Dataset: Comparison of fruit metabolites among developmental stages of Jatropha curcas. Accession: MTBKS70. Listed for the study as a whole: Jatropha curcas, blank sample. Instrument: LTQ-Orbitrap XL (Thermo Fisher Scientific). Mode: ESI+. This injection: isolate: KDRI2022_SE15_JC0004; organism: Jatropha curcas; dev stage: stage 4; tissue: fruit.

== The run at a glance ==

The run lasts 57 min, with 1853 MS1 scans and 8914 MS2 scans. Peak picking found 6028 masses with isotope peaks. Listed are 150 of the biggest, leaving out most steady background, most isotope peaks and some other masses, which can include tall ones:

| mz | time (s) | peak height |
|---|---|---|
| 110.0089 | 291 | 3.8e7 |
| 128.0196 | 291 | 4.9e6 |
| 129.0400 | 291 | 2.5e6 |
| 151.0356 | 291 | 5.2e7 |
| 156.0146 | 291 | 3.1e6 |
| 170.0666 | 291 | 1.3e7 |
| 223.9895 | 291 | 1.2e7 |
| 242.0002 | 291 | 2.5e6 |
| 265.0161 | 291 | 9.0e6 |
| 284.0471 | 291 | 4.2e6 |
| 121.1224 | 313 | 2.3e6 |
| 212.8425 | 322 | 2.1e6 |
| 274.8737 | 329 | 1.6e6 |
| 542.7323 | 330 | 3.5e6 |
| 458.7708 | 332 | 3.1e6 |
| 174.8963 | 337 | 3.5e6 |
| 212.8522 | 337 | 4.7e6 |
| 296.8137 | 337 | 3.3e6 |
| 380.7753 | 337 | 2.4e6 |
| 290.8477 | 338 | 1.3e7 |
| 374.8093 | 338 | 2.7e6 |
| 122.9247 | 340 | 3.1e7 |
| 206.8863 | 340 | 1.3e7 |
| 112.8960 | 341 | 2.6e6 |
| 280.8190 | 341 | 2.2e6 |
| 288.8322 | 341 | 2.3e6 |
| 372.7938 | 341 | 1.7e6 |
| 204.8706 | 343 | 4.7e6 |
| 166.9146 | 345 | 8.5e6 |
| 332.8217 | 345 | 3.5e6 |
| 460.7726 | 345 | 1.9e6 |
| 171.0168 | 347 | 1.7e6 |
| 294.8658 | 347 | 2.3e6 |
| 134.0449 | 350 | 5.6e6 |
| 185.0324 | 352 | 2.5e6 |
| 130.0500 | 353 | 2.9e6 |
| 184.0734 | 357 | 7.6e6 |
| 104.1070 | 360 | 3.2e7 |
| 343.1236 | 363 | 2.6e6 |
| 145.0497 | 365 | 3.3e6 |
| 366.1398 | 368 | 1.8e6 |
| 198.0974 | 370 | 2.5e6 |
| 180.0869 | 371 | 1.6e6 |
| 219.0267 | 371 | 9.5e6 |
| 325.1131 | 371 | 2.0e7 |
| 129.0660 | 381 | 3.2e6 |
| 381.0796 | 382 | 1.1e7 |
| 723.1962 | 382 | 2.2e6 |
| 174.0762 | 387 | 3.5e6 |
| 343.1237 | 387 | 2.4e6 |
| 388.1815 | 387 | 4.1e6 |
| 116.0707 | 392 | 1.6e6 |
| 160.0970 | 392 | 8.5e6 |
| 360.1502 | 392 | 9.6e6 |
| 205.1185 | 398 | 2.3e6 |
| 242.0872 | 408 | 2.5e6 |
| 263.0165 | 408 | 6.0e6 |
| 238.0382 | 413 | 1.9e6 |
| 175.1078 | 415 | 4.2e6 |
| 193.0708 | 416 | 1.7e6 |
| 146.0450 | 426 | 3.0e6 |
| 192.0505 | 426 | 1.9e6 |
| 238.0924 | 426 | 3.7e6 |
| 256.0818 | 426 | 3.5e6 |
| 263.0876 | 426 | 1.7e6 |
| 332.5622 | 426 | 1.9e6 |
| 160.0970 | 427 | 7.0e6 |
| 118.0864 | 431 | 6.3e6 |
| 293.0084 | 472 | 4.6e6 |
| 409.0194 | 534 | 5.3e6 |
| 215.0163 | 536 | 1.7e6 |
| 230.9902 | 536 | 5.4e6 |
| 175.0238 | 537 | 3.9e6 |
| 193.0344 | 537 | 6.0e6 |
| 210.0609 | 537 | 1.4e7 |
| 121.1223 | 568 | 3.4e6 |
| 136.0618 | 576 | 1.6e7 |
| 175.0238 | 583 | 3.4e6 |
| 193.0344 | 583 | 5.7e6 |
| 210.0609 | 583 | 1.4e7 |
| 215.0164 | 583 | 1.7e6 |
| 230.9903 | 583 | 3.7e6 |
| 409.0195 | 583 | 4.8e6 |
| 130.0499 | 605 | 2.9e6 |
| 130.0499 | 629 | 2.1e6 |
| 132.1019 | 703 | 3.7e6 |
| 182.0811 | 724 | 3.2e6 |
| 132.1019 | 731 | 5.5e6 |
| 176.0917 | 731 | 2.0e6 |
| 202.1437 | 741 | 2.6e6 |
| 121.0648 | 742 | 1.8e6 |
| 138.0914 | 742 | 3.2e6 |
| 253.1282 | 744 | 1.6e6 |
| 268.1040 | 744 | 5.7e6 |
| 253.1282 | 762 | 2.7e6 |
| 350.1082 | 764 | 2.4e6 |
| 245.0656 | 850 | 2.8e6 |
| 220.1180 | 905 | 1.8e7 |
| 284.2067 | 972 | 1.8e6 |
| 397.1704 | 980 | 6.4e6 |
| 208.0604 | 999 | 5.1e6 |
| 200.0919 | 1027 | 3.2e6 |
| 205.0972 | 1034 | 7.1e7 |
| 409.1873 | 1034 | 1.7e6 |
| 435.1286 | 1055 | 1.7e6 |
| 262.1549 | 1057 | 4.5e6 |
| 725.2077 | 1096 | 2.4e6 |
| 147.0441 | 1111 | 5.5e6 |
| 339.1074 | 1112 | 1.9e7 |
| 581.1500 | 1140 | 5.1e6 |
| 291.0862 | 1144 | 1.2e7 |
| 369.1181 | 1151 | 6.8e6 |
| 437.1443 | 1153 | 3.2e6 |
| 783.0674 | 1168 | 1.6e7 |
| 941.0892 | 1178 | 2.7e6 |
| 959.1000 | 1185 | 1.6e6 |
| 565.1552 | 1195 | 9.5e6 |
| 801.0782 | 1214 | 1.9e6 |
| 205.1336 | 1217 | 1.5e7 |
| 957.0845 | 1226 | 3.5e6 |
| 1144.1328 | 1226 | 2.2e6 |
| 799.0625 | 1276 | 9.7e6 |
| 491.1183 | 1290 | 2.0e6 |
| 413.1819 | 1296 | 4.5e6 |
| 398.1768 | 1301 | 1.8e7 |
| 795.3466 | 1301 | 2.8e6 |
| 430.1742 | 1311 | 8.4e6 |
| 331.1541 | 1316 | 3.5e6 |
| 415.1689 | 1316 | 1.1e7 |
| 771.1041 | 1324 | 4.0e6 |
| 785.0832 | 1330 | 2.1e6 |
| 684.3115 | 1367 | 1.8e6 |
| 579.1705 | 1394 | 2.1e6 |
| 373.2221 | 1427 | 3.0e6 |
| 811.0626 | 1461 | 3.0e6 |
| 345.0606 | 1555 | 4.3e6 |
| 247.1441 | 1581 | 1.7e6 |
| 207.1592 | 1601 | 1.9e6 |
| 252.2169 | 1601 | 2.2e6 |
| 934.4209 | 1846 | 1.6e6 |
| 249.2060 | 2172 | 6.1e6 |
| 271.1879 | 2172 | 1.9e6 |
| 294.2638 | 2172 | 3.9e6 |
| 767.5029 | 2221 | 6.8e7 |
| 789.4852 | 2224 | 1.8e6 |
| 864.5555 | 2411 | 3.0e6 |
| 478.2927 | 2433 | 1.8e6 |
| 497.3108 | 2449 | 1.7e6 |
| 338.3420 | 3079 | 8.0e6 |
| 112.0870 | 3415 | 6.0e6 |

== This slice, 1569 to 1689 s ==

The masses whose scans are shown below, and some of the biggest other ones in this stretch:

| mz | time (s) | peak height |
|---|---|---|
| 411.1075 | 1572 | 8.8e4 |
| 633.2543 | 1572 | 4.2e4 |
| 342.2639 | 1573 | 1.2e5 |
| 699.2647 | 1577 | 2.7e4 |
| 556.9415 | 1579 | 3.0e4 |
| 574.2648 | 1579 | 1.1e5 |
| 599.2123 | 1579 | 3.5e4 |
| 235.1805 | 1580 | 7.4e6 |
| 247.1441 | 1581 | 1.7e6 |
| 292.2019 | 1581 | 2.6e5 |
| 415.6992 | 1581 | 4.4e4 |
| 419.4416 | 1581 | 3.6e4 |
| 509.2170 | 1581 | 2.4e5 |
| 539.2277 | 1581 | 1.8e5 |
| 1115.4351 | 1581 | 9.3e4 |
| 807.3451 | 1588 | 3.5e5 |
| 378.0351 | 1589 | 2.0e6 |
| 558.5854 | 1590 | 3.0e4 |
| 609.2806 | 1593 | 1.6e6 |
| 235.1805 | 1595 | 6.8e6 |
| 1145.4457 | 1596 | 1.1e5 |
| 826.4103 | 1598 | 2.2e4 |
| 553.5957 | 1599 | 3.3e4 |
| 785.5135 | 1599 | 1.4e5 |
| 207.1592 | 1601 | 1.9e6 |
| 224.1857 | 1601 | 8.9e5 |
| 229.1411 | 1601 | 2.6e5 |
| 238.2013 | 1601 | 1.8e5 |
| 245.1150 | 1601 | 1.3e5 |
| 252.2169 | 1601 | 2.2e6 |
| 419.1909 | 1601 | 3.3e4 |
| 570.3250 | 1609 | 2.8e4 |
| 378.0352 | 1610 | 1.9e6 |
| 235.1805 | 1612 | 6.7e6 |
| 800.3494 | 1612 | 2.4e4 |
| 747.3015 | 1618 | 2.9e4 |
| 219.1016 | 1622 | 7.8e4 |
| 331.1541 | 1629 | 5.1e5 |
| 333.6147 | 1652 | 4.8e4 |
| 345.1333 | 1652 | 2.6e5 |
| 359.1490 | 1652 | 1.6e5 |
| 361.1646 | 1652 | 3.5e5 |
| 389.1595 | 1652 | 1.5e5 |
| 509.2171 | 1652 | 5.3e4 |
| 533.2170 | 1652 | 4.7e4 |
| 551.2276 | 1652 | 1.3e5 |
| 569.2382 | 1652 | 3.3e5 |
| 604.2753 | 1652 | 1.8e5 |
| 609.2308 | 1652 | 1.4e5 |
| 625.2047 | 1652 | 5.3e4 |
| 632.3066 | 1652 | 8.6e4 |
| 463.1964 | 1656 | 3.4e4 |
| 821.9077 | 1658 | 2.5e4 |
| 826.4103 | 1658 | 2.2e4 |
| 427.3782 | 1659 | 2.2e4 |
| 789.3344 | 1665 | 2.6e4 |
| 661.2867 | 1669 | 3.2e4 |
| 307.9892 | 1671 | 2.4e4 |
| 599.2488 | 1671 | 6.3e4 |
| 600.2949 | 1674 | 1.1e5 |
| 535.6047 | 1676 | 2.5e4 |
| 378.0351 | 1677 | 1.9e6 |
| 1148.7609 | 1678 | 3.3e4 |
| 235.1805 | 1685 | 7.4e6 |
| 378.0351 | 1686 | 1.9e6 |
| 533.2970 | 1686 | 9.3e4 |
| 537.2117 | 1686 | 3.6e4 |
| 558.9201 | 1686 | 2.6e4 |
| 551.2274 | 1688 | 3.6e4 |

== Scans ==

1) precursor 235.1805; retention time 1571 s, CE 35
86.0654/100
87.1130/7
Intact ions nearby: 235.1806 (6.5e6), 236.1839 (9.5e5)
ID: Tentative composition C14H23N2O+. A better scan would help confirm this. Some main peaks are unassigned, so the spectrum may be mixed.

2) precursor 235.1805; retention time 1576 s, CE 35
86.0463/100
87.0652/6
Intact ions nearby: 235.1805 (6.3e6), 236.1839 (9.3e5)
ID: Tentative composition C14H23N2O+. (p = 0.66)

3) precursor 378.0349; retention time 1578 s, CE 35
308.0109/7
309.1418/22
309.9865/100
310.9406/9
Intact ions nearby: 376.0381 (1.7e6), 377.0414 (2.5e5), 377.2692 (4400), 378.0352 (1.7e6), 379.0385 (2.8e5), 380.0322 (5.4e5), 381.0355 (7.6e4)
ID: Reads as inorganic or metal-containing ion. A better scan would help confirm this. (p = 0.78)

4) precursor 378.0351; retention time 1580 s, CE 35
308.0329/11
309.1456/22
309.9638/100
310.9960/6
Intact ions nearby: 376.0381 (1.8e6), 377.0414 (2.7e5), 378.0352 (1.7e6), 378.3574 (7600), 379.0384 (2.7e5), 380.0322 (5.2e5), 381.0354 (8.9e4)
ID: Reads as inorganic or metal-containing ion. A better scan would help confirm this. (p = 0.78)

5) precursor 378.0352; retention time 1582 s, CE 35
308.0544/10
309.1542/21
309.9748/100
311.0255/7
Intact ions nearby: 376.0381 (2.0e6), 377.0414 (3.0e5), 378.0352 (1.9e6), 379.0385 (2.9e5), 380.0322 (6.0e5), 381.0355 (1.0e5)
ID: Reads as inorganic or metal-containing ion. A better scan would help confirm this. (p = 0.78)

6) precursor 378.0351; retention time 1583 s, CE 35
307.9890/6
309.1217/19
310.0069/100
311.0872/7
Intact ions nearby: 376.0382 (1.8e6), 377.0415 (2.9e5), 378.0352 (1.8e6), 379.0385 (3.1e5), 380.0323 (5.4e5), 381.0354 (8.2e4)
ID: Reads as inorganic or metal-containing ion. A better scan would help confirm this. (p = 0.78)

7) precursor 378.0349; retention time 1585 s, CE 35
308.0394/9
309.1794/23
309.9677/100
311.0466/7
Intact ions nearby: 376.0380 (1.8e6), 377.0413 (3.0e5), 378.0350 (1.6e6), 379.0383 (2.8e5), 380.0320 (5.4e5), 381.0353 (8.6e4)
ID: Reads as inorganic or metal-containing ion. A better scan would help confirm this. (p = 0.78)

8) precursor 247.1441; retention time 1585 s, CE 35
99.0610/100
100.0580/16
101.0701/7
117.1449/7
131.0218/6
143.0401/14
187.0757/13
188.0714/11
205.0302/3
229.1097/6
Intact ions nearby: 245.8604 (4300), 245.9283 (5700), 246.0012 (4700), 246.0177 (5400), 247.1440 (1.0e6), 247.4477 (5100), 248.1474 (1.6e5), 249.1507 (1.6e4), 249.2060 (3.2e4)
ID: Tentative composition C14H19N2O2+. This spectrum alone may not be enough to confirm it. Some main peaks are unassigned, so the spectrum may be mixed.

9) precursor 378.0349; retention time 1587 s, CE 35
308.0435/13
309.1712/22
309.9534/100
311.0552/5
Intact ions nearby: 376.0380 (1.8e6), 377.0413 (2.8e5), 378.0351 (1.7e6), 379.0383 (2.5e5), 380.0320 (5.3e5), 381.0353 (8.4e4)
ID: Reads as inorganic or metal-containing ion. A better scan would help confirm this. (p = 0.78)

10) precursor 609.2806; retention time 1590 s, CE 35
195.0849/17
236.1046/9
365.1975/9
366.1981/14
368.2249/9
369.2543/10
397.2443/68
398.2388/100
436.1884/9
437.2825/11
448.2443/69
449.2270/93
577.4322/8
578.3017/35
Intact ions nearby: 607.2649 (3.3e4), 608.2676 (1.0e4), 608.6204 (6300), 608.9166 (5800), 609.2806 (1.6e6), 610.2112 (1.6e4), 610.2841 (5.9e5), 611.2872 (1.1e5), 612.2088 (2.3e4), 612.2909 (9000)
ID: Tentative composition C33H41N2O9+. A better scan would help confirm this. (p = 0.75)

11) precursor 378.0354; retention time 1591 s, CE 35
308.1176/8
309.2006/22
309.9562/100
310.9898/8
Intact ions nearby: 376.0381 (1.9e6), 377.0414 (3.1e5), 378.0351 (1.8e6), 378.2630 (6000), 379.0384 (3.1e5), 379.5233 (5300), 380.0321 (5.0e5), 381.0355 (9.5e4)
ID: Reads as inorganic or metal-containing ion. A better scan would help confirm this. (p = 0.78)

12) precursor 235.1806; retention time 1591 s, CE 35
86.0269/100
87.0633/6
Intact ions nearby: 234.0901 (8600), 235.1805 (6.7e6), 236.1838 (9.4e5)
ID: Tentative composition C14H23N2O+. Some main peaks are unassigned, so the spectrum may be mixed.

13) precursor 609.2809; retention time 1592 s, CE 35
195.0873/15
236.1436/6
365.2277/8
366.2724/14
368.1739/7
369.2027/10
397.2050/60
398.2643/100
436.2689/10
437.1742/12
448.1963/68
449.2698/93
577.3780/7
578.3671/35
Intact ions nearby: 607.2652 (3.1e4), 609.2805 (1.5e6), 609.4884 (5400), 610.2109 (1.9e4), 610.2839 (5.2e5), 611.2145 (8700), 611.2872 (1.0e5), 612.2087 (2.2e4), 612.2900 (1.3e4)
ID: Tentative composition C33H41N2O9+. A better scan would help confirm this. (p = 0.88)

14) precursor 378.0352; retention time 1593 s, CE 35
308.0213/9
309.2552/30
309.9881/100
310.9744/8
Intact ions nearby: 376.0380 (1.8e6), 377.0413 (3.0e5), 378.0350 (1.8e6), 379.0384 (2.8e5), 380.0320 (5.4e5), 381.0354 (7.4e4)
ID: Reads as inorganic or metal-containing ion. A better scan would help confirm this. (p = 0.78)

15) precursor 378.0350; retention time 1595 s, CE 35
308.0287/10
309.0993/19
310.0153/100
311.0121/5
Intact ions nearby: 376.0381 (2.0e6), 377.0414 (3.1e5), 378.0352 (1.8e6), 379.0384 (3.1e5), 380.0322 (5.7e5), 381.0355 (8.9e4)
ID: Reads as inorganic or metal-containing ion. A better scan would help confirm this. (p = 0.78)

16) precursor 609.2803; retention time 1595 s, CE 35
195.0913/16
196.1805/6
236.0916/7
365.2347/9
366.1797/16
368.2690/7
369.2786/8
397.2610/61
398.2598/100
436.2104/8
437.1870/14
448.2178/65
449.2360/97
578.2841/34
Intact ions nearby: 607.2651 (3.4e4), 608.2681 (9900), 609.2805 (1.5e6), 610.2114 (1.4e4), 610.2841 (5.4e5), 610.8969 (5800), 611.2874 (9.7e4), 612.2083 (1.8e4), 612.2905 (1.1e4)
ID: [M+H]+ of C33H40N2O9; best candidate, uncertain: Reserpine, COC(=O)C1C2CC3c4[nH]c5cc(OC)ccc5c4CCN3CC2CC(OC(=O)c2cc(OC)c(OC)c(OC)c2)C1OC. A better scan would help confirm this. (p = 0.52).
Chance of each structure for C33H40N2O9 [M+H]+: Reserpine, COC(=O)C1C2CC3c4[nH]c5cc(OC)ccc5c4CCN3CC2CC(OC(=O)c2cc(OC)c(OC)c(OC)c2)C1OC (52%) | Methoserpidine, COC(=O)C1C2CC3c4[nH]c5ccc(OC)cc5c4CCN3CC2CC(OC(=O)c2cc(OC)c(OC)c(OC)c2)C1OC (4%) | something else (44%)

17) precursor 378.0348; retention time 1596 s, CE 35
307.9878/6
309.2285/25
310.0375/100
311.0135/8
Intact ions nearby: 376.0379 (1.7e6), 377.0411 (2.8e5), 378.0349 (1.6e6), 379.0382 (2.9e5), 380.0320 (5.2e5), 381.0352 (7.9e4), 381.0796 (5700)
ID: Reads as inorganic or metal-containing ion. A better scan would help confirm this. (p = 0.78)

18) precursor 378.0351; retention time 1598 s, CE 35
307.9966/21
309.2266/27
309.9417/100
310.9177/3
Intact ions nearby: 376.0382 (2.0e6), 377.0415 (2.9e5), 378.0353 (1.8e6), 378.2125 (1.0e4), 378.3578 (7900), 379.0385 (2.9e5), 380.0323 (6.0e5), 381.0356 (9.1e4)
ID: Reads as inorganic or metal-containing ion. A better scan would help confirm this. (p = 0.78)

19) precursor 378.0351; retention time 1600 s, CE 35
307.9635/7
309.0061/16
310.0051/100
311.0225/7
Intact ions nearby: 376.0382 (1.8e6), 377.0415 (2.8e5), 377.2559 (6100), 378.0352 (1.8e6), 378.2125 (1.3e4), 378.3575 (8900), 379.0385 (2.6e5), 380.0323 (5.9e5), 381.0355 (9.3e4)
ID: Reads as inorganic or metal-containing ion. A better scan would help confirm this. (p = 0.78)

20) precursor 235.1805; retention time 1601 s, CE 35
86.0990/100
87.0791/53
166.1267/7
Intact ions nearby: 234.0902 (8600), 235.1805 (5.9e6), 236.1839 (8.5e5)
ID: Tentative composition C14H23N2O+. Some main peaks are unassigned, so the spectrum may be mixed.

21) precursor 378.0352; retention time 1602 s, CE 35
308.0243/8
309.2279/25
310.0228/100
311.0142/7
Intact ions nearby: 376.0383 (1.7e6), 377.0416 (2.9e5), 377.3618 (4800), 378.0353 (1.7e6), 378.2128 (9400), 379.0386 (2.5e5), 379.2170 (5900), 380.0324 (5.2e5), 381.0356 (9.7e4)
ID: Reads as inorganic or metal-containing ion. A better scan would help confirm this. (p = 0.78)

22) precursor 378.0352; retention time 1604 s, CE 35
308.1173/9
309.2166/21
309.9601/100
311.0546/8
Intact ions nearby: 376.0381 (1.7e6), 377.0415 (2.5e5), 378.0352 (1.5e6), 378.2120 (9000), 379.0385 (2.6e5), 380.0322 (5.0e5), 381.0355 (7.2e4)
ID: Reads as inorganic or metal-containing ion. (p = 0.80)

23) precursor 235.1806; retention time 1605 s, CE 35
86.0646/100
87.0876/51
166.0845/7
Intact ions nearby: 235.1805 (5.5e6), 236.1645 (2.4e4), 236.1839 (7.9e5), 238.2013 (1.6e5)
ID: Tentative composition C14H23N2O+. Some main peaks are unassigned, so the spectrum may be mixed.

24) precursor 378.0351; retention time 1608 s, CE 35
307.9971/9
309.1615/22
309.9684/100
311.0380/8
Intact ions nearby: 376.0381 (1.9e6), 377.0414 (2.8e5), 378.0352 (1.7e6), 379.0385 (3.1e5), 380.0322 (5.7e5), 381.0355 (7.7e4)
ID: Reads as inorganic or metal-containing ion. A better scan would help confirm this. (p = 0.78)

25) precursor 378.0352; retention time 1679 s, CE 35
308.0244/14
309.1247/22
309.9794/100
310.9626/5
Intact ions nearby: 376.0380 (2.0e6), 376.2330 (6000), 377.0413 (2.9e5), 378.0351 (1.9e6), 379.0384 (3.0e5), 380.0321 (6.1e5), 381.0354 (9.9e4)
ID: Reads as inorganic or metal-containing ion. A better scan would help confirm this. (p = 0.78)

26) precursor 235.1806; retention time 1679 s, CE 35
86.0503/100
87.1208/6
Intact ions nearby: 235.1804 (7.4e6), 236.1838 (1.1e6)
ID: Tentative composition C14H23N2O+. Some main peaks are unassigned, so the spectrum may be mixed.

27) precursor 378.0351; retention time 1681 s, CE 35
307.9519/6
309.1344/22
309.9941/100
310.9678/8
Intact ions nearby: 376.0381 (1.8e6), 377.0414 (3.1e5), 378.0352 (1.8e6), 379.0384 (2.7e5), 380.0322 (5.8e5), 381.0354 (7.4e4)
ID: Reads as inorganic or metal-containing ion. A better scan would help confirm this. (p = 0.78)

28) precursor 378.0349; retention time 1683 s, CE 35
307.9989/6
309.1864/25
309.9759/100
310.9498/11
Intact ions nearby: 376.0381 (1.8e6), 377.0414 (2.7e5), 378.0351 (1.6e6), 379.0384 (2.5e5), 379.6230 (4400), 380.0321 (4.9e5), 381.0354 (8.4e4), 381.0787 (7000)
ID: Reads as inorganic or metal-containing ion. (p = 0.80)

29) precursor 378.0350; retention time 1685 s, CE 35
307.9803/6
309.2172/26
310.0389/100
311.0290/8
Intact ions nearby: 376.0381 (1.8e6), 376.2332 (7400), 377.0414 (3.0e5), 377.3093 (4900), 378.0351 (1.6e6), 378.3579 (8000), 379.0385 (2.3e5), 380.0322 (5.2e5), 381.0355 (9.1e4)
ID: Reads as inorganic or metal-containing ion. A better scan would help confirm this. (p = 0.78)

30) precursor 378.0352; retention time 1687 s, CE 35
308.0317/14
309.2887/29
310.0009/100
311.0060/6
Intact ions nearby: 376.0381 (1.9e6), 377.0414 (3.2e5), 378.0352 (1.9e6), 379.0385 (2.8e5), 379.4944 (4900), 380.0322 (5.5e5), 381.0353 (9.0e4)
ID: Reads as inorganic or metal-containing ion. A better scan would help confirm this. (p = 0.78)

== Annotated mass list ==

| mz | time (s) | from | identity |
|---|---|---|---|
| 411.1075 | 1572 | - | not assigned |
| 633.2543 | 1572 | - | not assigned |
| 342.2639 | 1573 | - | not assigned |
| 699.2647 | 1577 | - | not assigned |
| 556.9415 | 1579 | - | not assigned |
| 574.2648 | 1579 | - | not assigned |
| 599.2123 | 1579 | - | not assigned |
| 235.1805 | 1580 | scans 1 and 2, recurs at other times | tentatively C14H23N2O+ (the spectrum may be mixed) (perhaps background, or a peak's tail) |
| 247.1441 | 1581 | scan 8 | tentatively C14H19N2O2+ (the spectrum may be mixed) |
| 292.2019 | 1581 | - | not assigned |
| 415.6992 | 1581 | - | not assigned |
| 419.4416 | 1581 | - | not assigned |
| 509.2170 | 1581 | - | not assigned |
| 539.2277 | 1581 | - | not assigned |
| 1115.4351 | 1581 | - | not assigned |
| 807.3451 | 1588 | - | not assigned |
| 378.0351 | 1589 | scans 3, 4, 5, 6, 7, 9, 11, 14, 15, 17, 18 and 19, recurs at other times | probably an inorganic or metal-containing ion (perhaps background, or a peak's tail) |
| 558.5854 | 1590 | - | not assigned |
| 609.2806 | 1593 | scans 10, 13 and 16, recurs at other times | tentatively Reserpine, C33H40N2O9 [M+H]+, often an added standard (perhaps background, or a peak's tail) |
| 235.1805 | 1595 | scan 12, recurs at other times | tentatively C14H23N2O+ (the spectrum may be mixed) (perhaps background, or a peak's tail) |
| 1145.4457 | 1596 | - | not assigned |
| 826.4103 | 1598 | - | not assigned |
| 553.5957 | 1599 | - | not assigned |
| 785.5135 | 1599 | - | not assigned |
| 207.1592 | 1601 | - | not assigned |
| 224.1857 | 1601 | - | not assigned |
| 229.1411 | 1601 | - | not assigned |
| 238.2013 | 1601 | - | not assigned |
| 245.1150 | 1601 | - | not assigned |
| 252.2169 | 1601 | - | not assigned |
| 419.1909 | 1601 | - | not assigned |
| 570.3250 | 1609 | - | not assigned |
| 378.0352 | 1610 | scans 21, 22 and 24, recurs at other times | probably an inorganic or metal-containing ion (perhaps background, or a peak's tail) |
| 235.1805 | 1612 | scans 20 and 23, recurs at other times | tentatively C14H23N2O+ (the spectrum may be mixed) (perhaps background, or a peak's tail) |
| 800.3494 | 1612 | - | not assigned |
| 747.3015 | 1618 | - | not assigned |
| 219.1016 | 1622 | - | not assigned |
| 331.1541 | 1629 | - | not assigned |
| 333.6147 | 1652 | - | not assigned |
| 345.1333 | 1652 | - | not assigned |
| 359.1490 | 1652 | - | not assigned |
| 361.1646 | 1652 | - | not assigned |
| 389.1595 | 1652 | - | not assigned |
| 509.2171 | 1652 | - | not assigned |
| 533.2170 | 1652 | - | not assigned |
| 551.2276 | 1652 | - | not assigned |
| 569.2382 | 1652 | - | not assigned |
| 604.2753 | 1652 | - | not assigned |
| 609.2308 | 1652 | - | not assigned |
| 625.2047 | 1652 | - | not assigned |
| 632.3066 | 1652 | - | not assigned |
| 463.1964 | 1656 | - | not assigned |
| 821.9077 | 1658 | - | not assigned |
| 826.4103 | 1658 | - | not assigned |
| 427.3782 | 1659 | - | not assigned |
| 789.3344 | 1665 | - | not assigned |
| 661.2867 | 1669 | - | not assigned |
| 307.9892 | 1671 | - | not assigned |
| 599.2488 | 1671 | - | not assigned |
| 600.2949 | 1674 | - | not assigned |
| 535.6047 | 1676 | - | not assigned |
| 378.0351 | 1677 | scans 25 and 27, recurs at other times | probably an inorganic or metal-containing ion (perhaps background, or a peak's tail) |
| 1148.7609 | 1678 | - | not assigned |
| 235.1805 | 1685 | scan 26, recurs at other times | tentatively C14H23N2O+ (the spectrum may be mixed) (perhaps background, or a peak's tail) |
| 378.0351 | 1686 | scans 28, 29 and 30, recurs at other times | probably an inorganic or metal-containing ion (perhaps background, or a peak's tail) |
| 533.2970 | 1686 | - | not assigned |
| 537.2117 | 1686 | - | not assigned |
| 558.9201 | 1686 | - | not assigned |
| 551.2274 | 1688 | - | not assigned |